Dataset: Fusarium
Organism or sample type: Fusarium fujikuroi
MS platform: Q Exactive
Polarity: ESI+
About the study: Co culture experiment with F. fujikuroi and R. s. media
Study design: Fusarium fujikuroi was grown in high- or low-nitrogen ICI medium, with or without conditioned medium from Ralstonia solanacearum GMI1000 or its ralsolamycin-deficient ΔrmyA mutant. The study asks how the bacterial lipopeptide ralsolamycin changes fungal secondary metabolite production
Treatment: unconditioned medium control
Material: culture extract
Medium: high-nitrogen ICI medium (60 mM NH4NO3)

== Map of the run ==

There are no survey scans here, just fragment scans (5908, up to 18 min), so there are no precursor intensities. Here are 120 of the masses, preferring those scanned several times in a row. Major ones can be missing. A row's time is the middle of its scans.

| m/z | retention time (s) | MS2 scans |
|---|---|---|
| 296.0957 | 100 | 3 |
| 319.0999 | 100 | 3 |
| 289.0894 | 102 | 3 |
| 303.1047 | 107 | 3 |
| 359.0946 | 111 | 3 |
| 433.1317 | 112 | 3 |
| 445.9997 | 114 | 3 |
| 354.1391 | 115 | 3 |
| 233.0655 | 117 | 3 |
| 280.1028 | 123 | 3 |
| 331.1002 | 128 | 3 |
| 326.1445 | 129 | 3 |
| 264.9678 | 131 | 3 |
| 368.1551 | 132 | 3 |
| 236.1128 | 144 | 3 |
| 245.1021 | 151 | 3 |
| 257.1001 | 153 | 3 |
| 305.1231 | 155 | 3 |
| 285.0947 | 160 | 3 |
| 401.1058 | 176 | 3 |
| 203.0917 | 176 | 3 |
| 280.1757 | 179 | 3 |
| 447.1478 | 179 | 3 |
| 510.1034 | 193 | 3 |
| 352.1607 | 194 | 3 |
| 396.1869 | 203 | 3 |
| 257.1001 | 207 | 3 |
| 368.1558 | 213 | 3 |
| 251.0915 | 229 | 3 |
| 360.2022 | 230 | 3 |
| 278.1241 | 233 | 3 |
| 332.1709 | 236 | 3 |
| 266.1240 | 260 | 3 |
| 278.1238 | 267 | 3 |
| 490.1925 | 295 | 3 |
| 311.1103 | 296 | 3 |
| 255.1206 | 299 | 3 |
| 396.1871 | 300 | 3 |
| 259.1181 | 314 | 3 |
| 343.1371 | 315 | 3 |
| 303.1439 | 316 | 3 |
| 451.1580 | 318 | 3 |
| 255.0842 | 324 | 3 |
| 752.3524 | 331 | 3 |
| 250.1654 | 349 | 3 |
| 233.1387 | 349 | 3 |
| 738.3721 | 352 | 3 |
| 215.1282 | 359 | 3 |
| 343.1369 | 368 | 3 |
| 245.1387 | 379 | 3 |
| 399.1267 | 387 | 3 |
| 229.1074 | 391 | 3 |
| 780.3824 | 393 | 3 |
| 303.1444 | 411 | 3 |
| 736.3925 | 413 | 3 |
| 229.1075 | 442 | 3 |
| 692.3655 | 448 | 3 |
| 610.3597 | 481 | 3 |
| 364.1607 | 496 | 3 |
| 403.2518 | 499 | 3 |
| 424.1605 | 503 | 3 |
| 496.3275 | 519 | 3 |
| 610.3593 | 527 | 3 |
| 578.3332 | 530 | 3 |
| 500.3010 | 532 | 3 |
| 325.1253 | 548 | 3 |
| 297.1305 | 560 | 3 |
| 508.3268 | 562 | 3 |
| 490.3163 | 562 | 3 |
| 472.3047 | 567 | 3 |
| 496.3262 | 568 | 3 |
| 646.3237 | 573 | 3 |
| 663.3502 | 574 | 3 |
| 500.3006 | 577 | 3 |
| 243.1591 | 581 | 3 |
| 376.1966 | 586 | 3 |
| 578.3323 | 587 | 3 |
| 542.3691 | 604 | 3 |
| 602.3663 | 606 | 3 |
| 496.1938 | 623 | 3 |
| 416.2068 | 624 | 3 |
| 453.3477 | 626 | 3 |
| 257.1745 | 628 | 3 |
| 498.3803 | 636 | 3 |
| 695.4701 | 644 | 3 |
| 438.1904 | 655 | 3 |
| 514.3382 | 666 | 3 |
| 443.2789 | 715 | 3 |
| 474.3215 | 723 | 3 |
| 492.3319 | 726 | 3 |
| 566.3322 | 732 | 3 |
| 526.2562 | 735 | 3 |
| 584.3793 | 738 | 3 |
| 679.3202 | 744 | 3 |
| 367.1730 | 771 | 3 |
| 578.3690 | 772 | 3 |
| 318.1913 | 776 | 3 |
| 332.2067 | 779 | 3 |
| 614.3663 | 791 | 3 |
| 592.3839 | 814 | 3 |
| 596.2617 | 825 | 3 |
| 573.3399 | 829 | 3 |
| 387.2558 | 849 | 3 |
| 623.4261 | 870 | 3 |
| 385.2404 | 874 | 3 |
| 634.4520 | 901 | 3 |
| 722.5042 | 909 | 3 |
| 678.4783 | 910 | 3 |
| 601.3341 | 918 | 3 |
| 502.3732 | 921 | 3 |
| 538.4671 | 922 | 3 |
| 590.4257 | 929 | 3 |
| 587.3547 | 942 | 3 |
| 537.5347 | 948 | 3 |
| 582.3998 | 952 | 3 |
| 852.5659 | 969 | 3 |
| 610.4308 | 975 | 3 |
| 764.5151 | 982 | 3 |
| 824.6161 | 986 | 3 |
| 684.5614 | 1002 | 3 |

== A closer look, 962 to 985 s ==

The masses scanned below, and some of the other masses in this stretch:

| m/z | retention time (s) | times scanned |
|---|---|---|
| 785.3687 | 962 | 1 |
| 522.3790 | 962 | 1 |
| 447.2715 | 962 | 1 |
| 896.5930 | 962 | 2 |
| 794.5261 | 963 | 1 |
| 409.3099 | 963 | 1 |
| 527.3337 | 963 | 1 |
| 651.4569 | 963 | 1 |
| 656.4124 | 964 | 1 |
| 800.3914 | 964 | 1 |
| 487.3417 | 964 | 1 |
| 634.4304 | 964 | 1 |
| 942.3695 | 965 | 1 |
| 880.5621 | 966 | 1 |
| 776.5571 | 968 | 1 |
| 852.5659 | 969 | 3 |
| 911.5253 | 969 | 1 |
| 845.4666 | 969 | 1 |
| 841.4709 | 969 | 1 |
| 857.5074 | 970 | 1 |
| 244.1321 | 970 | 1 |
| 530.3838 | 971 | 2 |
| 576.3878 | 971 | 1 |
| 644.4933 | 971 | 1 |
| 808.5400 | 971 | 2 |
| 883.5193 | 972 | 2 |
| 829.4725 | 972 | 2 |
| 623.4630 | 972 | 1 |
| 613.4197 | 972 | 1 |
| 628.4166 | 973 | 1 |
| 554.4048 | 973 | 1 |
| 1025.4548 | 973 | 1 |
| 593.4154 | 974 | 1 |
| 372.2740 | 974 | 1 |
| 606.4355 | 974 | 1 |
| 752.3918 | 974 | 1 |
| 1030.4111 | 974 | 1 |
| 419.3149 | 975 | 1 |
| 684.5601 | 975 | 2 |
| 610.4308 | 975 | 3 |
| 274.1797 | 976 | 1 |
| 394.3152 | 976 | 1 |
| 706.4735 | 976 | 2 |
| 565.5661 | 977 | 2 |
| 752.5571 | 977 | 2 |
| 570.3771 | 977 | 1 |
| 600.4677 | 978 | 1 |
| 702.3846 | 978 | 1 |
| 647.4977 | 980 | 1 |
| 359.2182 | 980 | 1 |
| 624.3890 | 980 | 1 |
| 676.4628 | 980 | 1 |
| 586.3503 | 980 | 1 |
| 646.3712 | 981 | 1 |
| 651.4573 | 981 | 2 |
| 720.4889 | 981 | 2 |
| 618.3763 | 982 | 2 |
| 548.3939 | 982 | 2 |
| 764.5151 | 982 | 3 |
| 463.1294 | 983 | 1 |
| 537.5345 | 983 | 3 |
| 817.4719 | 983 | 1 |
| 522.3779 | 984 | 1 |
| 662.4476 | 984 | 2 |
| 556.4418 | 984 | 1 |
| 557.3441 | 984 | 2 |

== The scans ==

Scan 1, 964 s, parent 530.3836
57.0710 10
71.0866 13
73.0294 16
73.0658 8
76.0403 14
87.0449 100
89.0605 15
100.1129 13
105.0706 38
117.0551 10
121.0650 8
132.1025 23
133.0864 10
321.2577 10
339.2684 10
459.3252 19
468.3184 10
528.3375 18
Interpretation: Tentative composition C32H52NO5+. Confidence 0.87. Class: Steroids and steroid derivatives.
Fragment ions:
  m/z 57.0710 C4H9+
  m/z 71.0866 C5H11+
  m/z 73.0294 C3H5O2+
  m/z 73.0658 C4H9O+
  m/z 76.0403 C2H6NO2+
  m/z 87.0449 C4H7O2+
  m/z 100.1129 C6H14N+
  m/z 105.0706 C8H9+
  m/z 117.0551 C5H9O3+
  m/z 121.0650 C8H9O+
  m/z 132.1025 C6H14NO2+
  m/z 321.2577 C24H33+
  m/z 339.2684 C24H35O+
  m/z 459.3252 C32H43O2+

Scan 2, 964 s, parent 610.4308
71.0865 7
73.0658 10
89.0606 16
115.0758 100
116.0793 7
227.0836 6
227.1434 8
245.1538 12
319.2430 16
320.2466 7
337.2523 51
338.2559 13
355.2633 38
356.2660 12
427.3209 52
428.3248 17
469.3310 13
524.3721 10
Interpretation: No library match. No confident formula. Low-mass fragments fit 89.0606 C4H9O2+, 73.0658 C4H9O+, 71.0865 C5H11+. Commonly read as 89.0606 (polyethylene glycol unit), though other structures fit.

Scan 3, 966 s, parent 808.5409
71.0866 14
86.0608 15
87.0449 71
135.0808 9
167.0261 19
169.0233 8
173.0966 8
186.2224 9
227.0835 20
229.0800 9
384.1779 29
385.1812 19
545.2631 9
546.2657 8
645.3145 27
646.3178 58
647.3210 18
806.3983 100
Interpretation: Tentative composition C41H78NO14+. This scan alone may not settle the call.

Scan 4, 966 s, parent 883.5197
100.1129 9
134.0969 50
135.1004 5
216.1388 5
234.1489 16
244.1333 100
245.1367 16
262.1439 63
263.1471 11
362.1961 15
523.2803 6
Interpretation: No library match. No confident formula. Low-mass fragments fit 134.0969 C9H12N+, 100.1129 C6H14N+.

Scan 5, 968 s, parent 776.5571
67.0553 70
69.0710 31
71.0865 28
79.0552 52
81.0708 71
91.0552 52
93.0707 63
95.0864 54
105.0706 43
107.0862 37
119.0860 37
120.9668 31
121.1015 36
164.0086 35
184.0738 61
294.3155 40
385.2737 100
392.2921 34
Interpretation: The ion is C45H79NO7P+. Confidence 0.99.
Fragment ions:
  m/z 67.0553 C5H7+
  m/z 69.0710 C5H9+
  m/z 71.0865 C5H11+
  m/z 79.0552 C6H7+
  m/z 81.0708 C6H9+
  m/z 91.0552 C7H7+
  m/z 93.0707 C7H9+
  m/z 95.0864 C7H11+
  m/z 105.0706 C8H9+
  m/z 107.0862 C8H11+
  m/z 119.0860 C9H11+
  m/z 121.1015 C9H13+
  m/z 184.0738 C5H15NO4P+
  m/z 294.3155 C20H40N+
  m/z 392.2921 C20H43NO4P+

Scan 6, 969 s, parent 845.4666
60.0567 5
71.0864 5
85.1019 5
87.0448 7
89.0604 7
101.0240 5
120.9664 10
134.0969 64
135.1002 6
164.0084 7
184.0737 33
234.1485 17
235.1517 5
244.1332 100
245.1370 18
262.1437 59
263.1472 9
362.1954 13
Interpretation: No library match. No confident formula. Low-mass fragments fit 134.0969 C9H12N+, 89.0604 C4H9O2+, 87.0448 C4H7O2+, 85.1019 C6H13+, 71.0864 C5H11+.

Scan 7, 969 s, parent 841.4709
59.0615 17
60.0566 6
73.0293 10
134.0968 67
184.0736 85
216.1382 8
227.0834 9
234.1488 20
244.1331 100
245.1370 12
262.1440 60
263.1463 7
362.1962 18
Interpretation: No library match. No confident formula. Low-mass fragments fit 134.0968 C9H12N+, 73.0293 C3H5O2+, 59.0615 C2H7N2+.

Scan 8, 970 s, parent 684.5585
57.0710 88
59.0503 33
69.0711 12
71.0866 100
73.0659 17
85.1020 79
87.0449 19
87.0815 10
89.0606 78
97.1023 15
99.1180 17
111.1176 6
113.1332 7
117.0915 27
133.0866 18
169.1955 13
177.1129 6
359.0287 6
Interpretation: Likely formula C36H74O10 ([M+NH4]+, ion C36H78NO10+). Confidence 0.99. Class: Organooxygen compounds.
Fragment ions:
  m/z 57.0710 C4H9+
  m/z 59.0503 C3H7O+
  m/z 69.0711 C5H9+
  m/z 71.0866 C5H11+
  m/z 73.0659 C4H9O+
  m/z 85.1020 C6H13+
  m/z 87.0449 C4H7O2+
  m/z 87.0815 C5H11O+
  m/z 97.1023 C7H13+
  m/z 99.1180 C7H15+
  m/z 111.1176 C8H15+
  m/z 113.1332 C8H17+
  m/z 117.0915 C6H13O2+
  m/z 169.1955 C12H25+
Ranked candidates for C36H74O10 [M+NH4]+:
  CCCCCCCCCCCCOCC(C)OCC(C)OCC(C)OCC(C)OCC(C)OCC(C)OCCOCCOCCO 0.23
  CCCCCCCCCCCCCCCCCCOCCOCCOCCOCCOCCOCCOCCOCCOCCO 0.06
  CCCCCCCCCCCCCCOCC(C)OCC(C)OCC(C)OCC(C)OCCOCCOCCOCCOCCO 0.04
  not listed 0.67

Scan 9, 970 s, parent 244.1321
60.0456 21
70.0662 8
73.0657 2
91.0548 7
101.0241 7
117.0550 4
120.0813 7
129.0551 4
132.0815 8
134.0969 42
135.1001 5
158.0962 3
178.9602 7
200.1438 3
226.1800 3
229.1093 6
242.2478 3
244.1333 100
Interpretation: Likely formula C15H17NO2 ([M+H]+, ion C15H18NO2+). Confidence 0.77.
Fragment ions:
  m/z 60.0456 C2H6NO+
  m/z 70.0662 C4H8N+
  m/z 73.0657 C4H9O+
  m/z 91.0548 C7H7+
  m/z 120.0813 C8H10N+
  m/z 132.0815 C9H10N+
  m/z 134.0969 C9H12N+
  m/z 158.0962 C11H12N+ (loss of C4H6O2)
  m/z 200.1438 C14H18N+ (loss of CO2)
  m/z 229.1093 C14H15NO2+•
  m/z 244.1333 precursor

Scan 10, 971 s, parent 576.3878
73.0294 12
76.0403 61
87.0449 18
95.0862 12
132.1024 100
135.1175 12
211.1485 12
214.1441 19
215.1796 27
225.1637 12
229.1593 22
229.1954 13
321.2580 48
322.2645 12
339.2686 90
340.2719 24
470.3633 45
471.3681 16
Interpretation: Tentative composition C33H54NO7+. Another ion of the same compound would help confirm this. Confidence 0.77.
Fragment ions:
  m/z 73.0294 C3H5O2+
  m/z 76.0403 C2H6NO2+
  m/z 87.0449 C4H7O2+
  m/z 95.0862 C7H11+
  m/z 132.1024 C6H14NO2+
  m/z 135.1175 C10H15+
  m/z 211.1485 C16H19+
  m/z 214.1441 C11H20NO3+
  m/z 215.1796 C16H23+
  m/z 225.1637 C17H21+
  m/z 229.1593 C16H21O+
  m/z 229.1954 C17H25+
  m/z 321.2580 C24H33+
  m/z 339.2686 C24H35O+
  m/z 470.3633 C30H48NO3+

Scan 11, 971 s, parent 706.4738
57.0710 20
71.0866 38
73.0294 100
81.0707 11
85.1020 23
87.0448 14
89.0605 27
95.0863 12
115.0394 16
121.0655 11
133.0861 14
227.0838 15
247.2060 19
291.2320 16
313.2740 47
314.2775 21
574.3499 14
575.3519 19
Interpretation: Tentative composition C36H68NO12+. Confidence 0.70.
Fragment ions:
  m/z 57.0710 C4H9+
  m/z 71.0866 C5H11+
  m/z 73.0294 C3H5O2+
  m/z 81.0707 C6H9+
  m/z 85.1020 C6H13+
  m/z 87.0448 C4H7O2+
  m/z 89.0605 C4H9O2+
  m/z 95.0863 C7H11+
  m/z 115.0394 C5H7O3+
  m/z 121.0655 C8H9O+
  m/z 133.0861 C6H13O3+
  m/z 247.2060 C17H27O+
  m/z 291.2320 C19H31O2+
  m/z 313.2740 C19H37O3+
  m/z 574.3499 C33H50O8+•
Ranked candidates for C36H64O12 [M+NH4]+:
  CCCCCCCCCc1ccc(OCCOCCOCCOCCOCCOCCOCCOCCOCCOCCC(=O)O)cc1 0.18
  CCCCCCCCCc1ccc(OCCOCCOCCOCCOCCOCCOCCOCCOCCOCC(=O)OC)cc1 0.06
  not listed 0.76

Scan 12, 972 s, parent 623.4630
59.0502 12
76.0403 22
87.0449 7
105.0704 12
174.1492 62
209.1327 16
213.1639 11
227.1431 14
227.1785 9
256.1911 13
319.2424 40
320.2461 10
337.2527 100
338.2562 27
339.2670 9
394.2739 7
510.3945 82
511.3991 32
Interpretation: Likely formula C35H59NO7 ([M+NH4]+, ion C35H63N2O7+). Confidence 0.99.
Fragment ions:
  m/z 59.0502 C3H7O+
  m/z 76.0403 C2H6NO2+
  m/z 87.0449 C4H7O2+
  m/z 105.0704 C8H9+
  m/z 174.1492 C9H20NO2+
  m/z 209.1327 C16H17+
  m/z 213.1639 C16H21+
  m/z 227.1431 C16H19O+
  m/z 256.1911 C14H26NO3+
  m/z 319.2424 C24H31+
  m/z 337.2527 C24H33O+
  m/z 339.2670 C19H35N2O3+
  m/z 510.3945 C33H52NO3+

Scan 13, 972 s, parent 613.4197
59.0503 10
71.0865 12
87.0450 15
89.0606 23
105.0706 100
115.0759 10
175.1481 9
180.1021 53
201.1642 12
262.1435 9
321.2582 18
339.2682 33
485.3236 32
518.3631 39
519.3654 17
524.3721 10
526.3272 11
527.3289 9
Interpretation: Likely formula C36H53NO6 ([M+NH4]+, ion C36H57N2O6+). Confidence 0.98.
Fragment ions:
  m/z 59.0503 C3H7O+
  m/z 71.0865 C5H11+
  m/z 87.0450 C4H7O2+
  m/z 105.0706 C8H9+
  m/z 115.0759 C6H11O2+
  m/z 175.1481 C13H19+
  m/z 180.1021 C10H14NO2+
  m/z 201.1642 C15H21+
  m/z 262.1435 C15H20NO3+
  m/z 321.2582 C24H33+
  m/z 339.2682 C24H35O+
  m/z 518.3631 C34H48NO3+

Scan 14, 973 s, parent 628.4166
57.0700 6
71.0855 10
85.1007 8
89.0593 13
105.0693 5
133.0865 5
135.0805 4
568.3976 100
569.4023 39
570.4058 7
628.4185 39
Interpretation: Elutes with scan 12, and the two masses fit one molecule, C35H59NO7, as [M+NH4]+ there and [M+Na]+ here. That would make the ion C35H59NNaO7+.
Fragment ions:
  m/z 57.0700 C4H9+
  m/z 71.0855 C5H11+
  m/z 85.1007 C6H13+
  m/z 105.0693 C8H9+
  m/z 135.0805 C9H11O+
  m/z 568.3976 C33H55NNaO5+ (loss of C2H4O2)
  m/z 628.4185 precursor

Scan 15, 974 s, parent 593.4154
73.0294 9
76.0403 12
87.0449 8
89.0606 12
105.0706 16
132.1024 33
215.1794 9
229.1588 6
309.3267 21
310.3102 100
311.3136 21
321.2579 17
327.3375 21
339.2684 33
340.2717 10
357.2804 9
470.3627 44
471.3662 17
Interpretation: Likely formula C33H53NO7 ([M+NH4]+, ion C33H57N2O7+). Confidence 0.72.
Fragment ions:
  m/z 73.0294 C3H5O2+
  m/z 76.0403 C2H6NO2+
  m/z 87.0449 C4H7O2+
  m/z 105.0706 C8H9+
  m/z 132.1024 C6H14NO2+
  m/z 215.1794 C16H23+
  m/z 229.1588 C16H21O+
  m/z 309.3267 C20H41N2+
  m/z 310.3102 C20H40NO+
  m/z 321.2579 C24H33+
  m/z 327.3375 C20H43N2O+
  m/z 339.2684 C24H35O+
  m/z 357.2804 C24H37O2+
  m/z 470.3627 C30H48NO3+

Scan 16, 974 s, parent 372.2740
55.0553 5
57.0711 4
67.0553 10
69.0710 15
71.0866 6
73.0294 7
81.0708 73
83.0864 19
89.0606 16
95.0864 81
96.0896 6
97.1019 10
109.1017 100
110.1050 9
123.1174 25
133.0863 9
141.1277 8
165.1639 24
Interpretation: Likely formula C20H34O5 ([M+NH4]+, ion C20H38NO5+). Confidence 0.95.
Fragment ions:
  m/z 55.0553 C4H7+
  m/z 67.0553 C5H7+
  m/z 69.0710 C5H9+
  m/z 71.0866 C5H11+
  m/z 73.0294 C3H5O2+
  m/z 81.0708 C6H9+
  m/z 83.0864 C6H11+
  m/z 95.0864 C7H11+
  m/z 97.1019 C7H13+
  m/z 109.1017 C8H13+
  m/z 123.1174 C9H15+
  m/z 141.1277 C9H17O+
  m/z 165.1639 C12H21+

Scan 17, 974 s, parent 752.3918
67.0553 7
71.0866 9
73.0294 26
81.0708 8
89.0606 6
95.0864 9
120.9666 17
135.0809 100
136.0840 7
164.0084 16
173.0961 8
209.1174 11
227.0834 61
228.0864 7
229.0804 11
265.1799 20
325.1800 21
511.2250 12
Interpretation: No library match. No confident formula. Low-mass fragments fit 95.0864 C7H11+, 89.0606 C4H9O2+, 81.0708 C6H9+, 73.0294 C3H5O2+, 71.0866 C5H11+, 67.0553 C5H7+.

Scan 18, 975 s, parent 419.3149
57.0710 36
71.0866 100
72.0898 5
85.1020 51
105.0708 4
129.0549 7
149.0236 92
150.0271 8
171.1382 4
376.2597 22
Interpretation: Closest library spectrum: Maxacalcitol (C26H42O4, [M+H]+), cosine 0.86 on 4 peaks; too weak to name it. Ranked ion formulas (unconfirmed): C26H43O4+ 0.62. Under C26H43O4+: assigned product ions: 171.1382 C10H19O2+, 149.0236 C8H5O3+, 129.0549 C6H9O3+, 105.0708 C8H9+, 85.1020 C6H13+, 71.0866 C5H11+, 57.0710 C4H9+.

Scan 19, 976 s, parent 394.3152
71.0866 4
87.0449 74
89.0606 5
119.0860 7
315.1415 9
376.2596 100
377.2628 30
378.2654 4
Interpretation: Likely formula C20H40O6 ([M+NH4]+, ion C20H44NO6+). Some main peaks are unassigned, so the spectrum may be mixed.

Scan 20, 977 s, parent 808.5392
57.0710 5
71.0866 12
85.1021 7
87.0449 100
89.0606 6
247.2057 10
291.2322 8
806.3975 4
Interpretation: [M+NH4]+ of C41H74O14, probably CCCCCCCCCc1ccc(OCCOCCOCCOCCOCCOCCOCCOCCOCCOCCOCCOCCOC(C)=O)cc1. Confidence 0.74.
Fragment ions:
  m/z 57.0710 C4H9+ (piece *CCCC)
  m/z 71.0866 C5H11+ (piece *CCCCC)
  m/z 85.1021 C6H13+ (piece *CCCCCC)
  m/z 87.0449 C4H7O2+ (piece *CCOC(C)=O)
  m/z 89.0606 C4H9O2+ (piece *CCOC(C)=O)
  m/z 247.2057 C17H27O+ (piece *CCOc1ccc(CCCCCCCCC)cc1)
  m/z 291.2322 C19H31O2+ (piece *CCOCCOc1ccc(CCCCCCCCC)cc1)
Ranked candidates for C41H74O14 [M+NH4]+:
  CCCCCCCCCc1ccc(OCCOCCOCCOCCOCCOCCOCCOCCOCCOCCOCCOCCOC(C)=O)cc1 0.74
  not listed 0.26

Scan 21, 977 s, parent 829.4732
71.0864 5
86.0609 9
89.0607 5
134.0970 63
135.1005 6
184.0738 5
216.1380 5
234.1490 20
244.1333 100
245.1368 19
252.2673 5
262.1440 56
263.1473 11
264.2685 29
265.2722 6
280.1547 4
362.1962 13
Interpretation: Appears at about the same time as scan 20, and the two masses fit one molecule, C41H74O14, as [M+NH4]+ there and [M+K]+ here. The ion is then C41H74KO14+.

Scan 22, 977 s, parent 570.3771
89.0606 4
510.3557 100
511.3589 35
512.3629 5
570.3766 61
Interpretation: Tentative composition C32H53NNaO6+. Confidence 0.65.
Fragment ions:
  m/z 510.3557 C30H49NNaO4+ (loss of C2H4O2)
  m/z 570.3766 precursor

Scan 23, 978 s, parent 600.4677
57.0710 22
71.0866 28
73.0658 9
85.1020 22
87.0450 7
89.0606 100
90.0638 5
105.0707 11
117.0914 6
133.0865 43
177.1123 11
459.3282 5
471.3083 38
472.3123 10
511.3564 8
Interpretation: Likely Polidocanol, CCCCCCCCCCCCOCCOCCOCCOCCOCCOCCOCCOCCOCCO or a close isomer (C30H62O10, [M+NH4]+). Confidence 0.70.
Fragment ions:
  m/z 57.0710 C4H9+
  m/z 71.0866 C5H11+
  m/z 73.0658 C4H9O+
  m/z 85.1020 C6H13+
  m/z 87.0450 C4H7O2+
  m/z 89.0606 C4H9O2+
  m/z 105.0707 C8H9+
  m/z 117.0914 C6H13O2+
  m/z 133.0865 C6H13O3+
  m/z 177.1123 C8H17O4+

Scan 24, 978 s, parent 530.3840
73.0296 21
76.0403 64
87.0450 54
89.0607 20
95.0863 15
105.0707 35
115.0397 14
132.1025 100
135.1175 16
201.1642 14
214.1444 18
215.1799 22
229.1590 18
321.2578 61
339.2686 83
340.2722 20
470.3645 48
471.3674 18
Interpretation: Tentative composition C32H52NO5+. Confidence 0.86. Class: Steroids and steroid derivatives.
Fragment ions:
  m/z 73.0296 C3H5O2+
  m/z 76.0403 C2H6NO2+
  m/z 87.0450 C4H7O2+
  m/z 95.0863 C7H11+
  m/z 105.0707 C8H9+
  m/z 115.0397 C5H7O3+
  m/z 132.1025 C6H14NO2+
  m/z 135.1175 C10H15+
  m/z 201.1642 C15H21+
  m/z 214.1444 C11H20NO3+
  m/z 215.1799 C16H23+
  m/z 229.1590 C16H21O+
  m/z 321.2578 C24H33+
  m/z 339.2686 C24H35O+
  m/z 470.3645 C30H48NO3+ (loss of C2H4O2)

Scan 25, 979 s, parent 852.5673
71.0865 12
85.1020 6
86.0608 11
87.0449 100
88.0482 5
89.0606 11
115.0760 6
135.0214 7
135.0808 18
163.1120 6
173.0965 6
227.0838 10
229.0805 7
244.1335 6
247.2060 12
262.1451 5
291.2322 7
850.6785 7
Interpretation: Tentative composition C43H82NO15+. Confidence 0.53.
Fragment ions:
  m/z 71.0865 C5H11+
  m/z 85.1020 C6H13+
  m/z 87.0449 C4H7O2+
  m/z 89.0606 C4H9O2+
  m/z 115.0760 C6H11O2+
  m/z 135.0808 C9H11O+
  m/z 163.1120 C11H15O+
  m/z 173.0965 C12H13O+
  m/z 244.1335 C15H18NO2+
  m/z 247.2060 C17H27O+
  m/z 262.1451 C15H20NO3+
  m/z 291.2322 C19H31O2+

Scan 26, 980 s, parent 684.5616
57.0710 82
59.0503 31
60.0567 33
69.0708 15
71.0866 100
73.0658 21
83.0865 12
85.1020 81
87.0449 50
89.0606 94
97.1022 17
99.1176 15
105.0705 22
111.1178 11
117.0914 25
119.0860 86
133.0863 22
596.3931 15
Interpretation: Likely formula C36H74O10 ([M+NH4]+, ion C36H78NO10+). Confidence 0.98. Class: Organooxygen compounds.
Fragment ions:
  m/z 57.0710 C4H9+
  m/z 59.0503 C3H7O+
  m/z 69.0708 C5H9+
  m/z 71.0866 C5H11+
  m/z 73.0658 C4H9O+
  m/z 83.0865 C6H11+
  m/z 85.1020 C6H13+
  m/z 87.0449 C4H7O2+
  m/z 97.1022 C7H13+
  m/z 99.1176 C7H15+
  m/z 105.0705 C8H9+
  m/z 111.1178 C8H15+
  m/z 117.0914 C6H13O2+
  m/z 119.0860 C9H11+
Ranked candidates for C36H74O10 [M+NH4]+:
  CCCCCCCCCCCCOCC(C)OCC(C)OCC(C)OCC(C)OCC(C)OCC(C)OCCOCCOCCO 0.23
  CCCCCCCCCCCCCCCCCCOCCOCCOCCOCCOCCOCCOCCOCCOCCO 0.06
  CCCCCCCCCCCCCCOCC(C)OCC(C)OCC(C)OCC(C)OCCOCCOCCOCCOCCO 0.04
  not listed 0.67

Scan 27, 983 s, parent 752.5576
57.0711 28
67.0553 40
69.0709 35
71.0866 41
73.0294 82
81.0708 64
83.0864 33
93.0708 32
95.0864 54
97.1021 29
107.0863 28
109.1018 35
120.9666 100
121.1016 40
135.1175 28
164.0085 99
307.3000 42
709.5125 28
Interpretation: Tentative composition C41H80NNaO7P+. This scan alone may not settle the call. Confidence 0.90.
Fragment ions:
  m/z 57.0711 C4H9+
  m/z 67.0553 C5H7+
  m/z 69.0709 C5H9+
  m/z 71.0866 C5H11+
  m/z 73.0294 C3H5O2+
  m/z 81.0708 C6H9+
  m/z 83.0864 C6H11+
  m/z 93.0708 C7H9+
  m/z 95.0864 C7H11+
  m/z 97.1021 C7H13+
  m/z 107.0863 C8H11+
  m/z 109.1018 C8H13+
  m/z 121.1016 C9H13+
  m/z 135.1175 C10H15+
  m/z 164.0085 C2H8NNaO4P+

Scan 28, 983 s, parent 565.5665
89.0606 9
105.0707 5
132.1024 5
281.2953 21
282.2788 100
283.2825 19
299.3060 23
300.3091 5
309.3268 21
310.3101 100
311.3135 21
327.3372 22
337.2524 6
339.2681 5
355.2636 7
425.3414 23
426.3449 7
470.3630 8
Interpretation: Likely N-[2-(hexadecanoylamino)ethyl]octadecanamide, CCCCCCCCCCCCCCCCCC(=O)NCCNC(=O)CCCCCCCCCCCCCCC or a close isomer (C36H72N2O2, [M+H]+). Confidence 0.71.
Fragment ions:
  m/z 105.0707 C8H9+
  m/z 132.1024 C6H14NO2+
  m/z 281.2953 C18H37N2+
  m/z 282.2788 C18H36NO+
  m/z 299.3060 C18H39N2O+
  m/z 309.3268 C20H41N2+
  m/z 310.3101 C20H40NO+
  m/z 327.3372 C20H43N2O+

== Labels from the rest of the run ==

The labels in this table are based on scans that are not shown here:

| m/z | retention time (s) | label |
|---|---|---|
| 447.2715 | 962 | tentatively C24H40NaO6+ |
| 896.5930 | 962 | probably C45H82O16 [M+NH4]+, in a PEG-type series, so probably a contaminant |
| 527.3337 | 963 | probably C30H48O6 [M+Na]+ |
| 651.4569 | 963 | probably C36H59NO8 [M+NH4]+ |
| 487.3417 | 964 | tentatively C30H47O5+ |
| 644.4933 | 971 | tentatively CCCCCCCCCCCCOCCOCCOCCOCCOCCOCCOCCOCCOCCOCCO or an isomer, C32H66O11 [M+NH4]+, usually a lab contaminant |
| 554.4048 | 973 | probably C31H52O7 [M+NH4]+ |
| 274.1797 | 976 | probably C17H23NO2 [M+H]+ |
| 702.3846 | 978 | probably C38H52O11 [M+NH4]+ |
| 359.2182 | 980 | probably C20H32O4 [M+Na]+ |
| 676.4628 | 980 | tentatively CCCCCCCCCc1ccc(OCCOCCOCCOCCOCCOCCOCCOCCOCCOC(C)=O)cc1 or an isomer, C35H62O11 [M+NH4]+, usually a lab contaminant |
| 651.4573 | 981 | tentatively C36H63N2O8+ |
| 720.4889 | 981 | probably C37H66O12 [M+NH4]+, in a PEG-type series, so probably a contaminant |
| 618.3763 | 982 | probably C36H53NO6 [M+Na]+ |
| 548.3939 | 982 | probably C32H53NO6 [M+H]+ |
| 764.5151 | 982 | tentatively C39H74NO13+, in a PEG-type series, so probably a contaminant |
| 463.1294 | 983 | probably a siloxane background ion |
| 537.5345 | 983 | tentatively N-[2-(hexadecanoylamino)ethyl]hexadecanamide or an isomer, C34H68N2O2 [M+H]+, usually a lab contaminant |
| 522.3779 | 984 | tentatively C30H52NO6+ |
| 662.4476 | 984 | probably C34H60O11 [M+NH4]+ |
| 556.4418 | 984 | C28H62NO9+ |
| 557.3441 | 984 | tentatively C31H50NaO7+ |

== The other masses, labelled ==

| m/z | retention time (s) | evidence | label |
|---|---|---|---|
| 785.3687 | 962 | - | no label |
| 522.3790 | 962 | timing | probably [M+NH4]+ of the molecule that gives 527.3337 (C30H48O6) |
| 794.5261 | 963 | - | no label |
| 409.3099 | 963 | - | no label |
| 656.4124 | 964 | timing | probably [M+Na]+ of the molecule that gives 651.4569 (C36H59NO8) |
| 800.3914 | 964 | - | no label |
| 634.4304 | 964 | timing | probably [M+H]+ of the molecule that gives 651.4569 (C36H59NO8) |
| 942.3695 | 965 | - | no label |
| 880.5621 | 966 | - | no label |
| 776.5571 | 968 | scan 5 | C45H79NO7P+ |
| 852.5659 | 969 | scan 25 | tentatively C43H82NO15+, in a PEG-type series, so probably a contaminant |
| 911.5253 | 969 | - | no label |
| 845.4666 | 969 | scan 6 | no label |
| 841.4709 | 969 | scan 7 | no label |
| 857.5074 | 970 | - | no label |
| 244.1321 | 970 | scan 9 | probably C15H17NO2 [M+H]+ |
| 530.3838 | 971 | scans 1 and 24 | tentatively C32H52NO5+ |
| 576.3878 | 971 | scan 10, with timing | probably [M+H]+ of the molecule that gives 593.4154 (C33H53NO7) |
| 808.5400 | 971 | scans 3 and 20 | likely CCCCCCCCCc1ccc(OCCOCCOCCOCCOCCOCCOCCOCCOCCOCCOCCOCCOC(C)=O)cc1, C41H74O14 [M+NH4]+, usually a lab contaminant |
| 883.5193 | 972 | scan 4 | no label |
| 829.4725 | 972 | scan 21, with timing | probably [M+K]+ of the molecule that gives 808.5400 (C41H74O14), usually a lab contaminant |
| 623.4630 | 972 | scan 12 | probably C35H59NO7 [M+NH4]+ |
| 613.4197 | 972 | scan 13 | probably C36H53NO6 [M+NH4]+ |
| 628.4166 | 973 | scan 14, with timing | probably [M+Na]+ of the molecule that gives 623.4630 (C35H59NO7) |
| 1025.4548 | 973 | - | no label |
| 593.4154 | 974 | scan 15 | probably C33H53NO7 [M+NH4]+ |
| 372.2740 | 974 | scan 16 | probably C20H34O5 [M+NH4]+ |
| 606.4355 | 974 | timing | probably [M+H]+ of the molecule that gives 623.4630 (C35H59NO7) |
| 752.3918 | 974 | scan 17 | no label |
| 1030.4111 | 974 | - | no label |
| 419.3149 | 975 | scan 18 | no label |
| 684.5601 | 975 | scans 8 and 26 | probably C36H74O10 [M+NH4]+ |
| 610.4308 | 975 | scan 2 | no label |
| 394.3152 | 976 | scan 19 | probably C20H40O6 [M+NH4]+ (the spectrum may be mixed) |
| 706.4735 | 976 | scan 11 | tentatively C36H68NO12+ |
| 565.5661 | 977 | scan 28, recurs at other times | likely N-[2-(hexadecanoylamino)ethyl]octadecanamide or an isomer, C36H72N2O2 [M+H]+, usually a lab contaminant (perhaps background, or a peak's tail) |
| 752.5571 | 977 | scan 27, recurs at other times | tentatively C41H80NNaO7P+ (perhaps background, or a peak's tail) |
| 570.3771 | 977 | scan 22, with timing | probably [M+Na]+ of the molecule that gives 548.3939 (C32H53NO6) |
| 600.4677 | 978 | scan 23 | likely Polidocanol or an isomer, C30H62O10 [M+NH4]+, usually a lab contaminant |
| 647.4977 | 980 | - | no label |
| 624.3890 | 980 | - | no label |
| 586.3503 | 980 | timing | probably [M+K]+ of the molecule that gives 548.3939 (C32H53NO6) |
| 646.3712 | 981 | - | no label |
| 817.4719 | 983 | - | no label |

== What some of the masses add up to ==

- At 963 s, 2 masses probably come from one molecule, C30H48O6: 527.3337 [M+Na]+ and 522.3790 [M+NH4]+.
- At 963 s, 3 masses probably come from one molecule, C36H59NO8: 651.4569 [M+NH4]+, 634.4304 [M+H]+ and 656.4124 [M+Na]+.
- At 971 s, 2 masses probably come from one molecule, likely CCCCCCCCCc1ccc(OCCOCCOCCOCCOCCOCCOCCOCCOCCOCCOCCOCCOC(C)=O)cc1 (C41H74O14), usually a lab contaminant: 808.5400 [M+NH4]+ and 829.4725 [M+K]+.
- At 972 s, 3 masses probably come from one molecule, C35H59NO7: 623.4630 [M+NH4]+, 606.4355 [M+H]+ and 628.4166 [M+Na]+.
- At 974 s, 2 masses probably come from one molecule, C33H53NO7: 593.4154 [M+NH4]+ and 576.3878 [M+H]+.
- At 982 s, 3 masses probably come from one molecule, C32H53NO6: 548.3939 [M+H]+, 570.3771 [M+Na]+ and 586.3503 [M+K]+.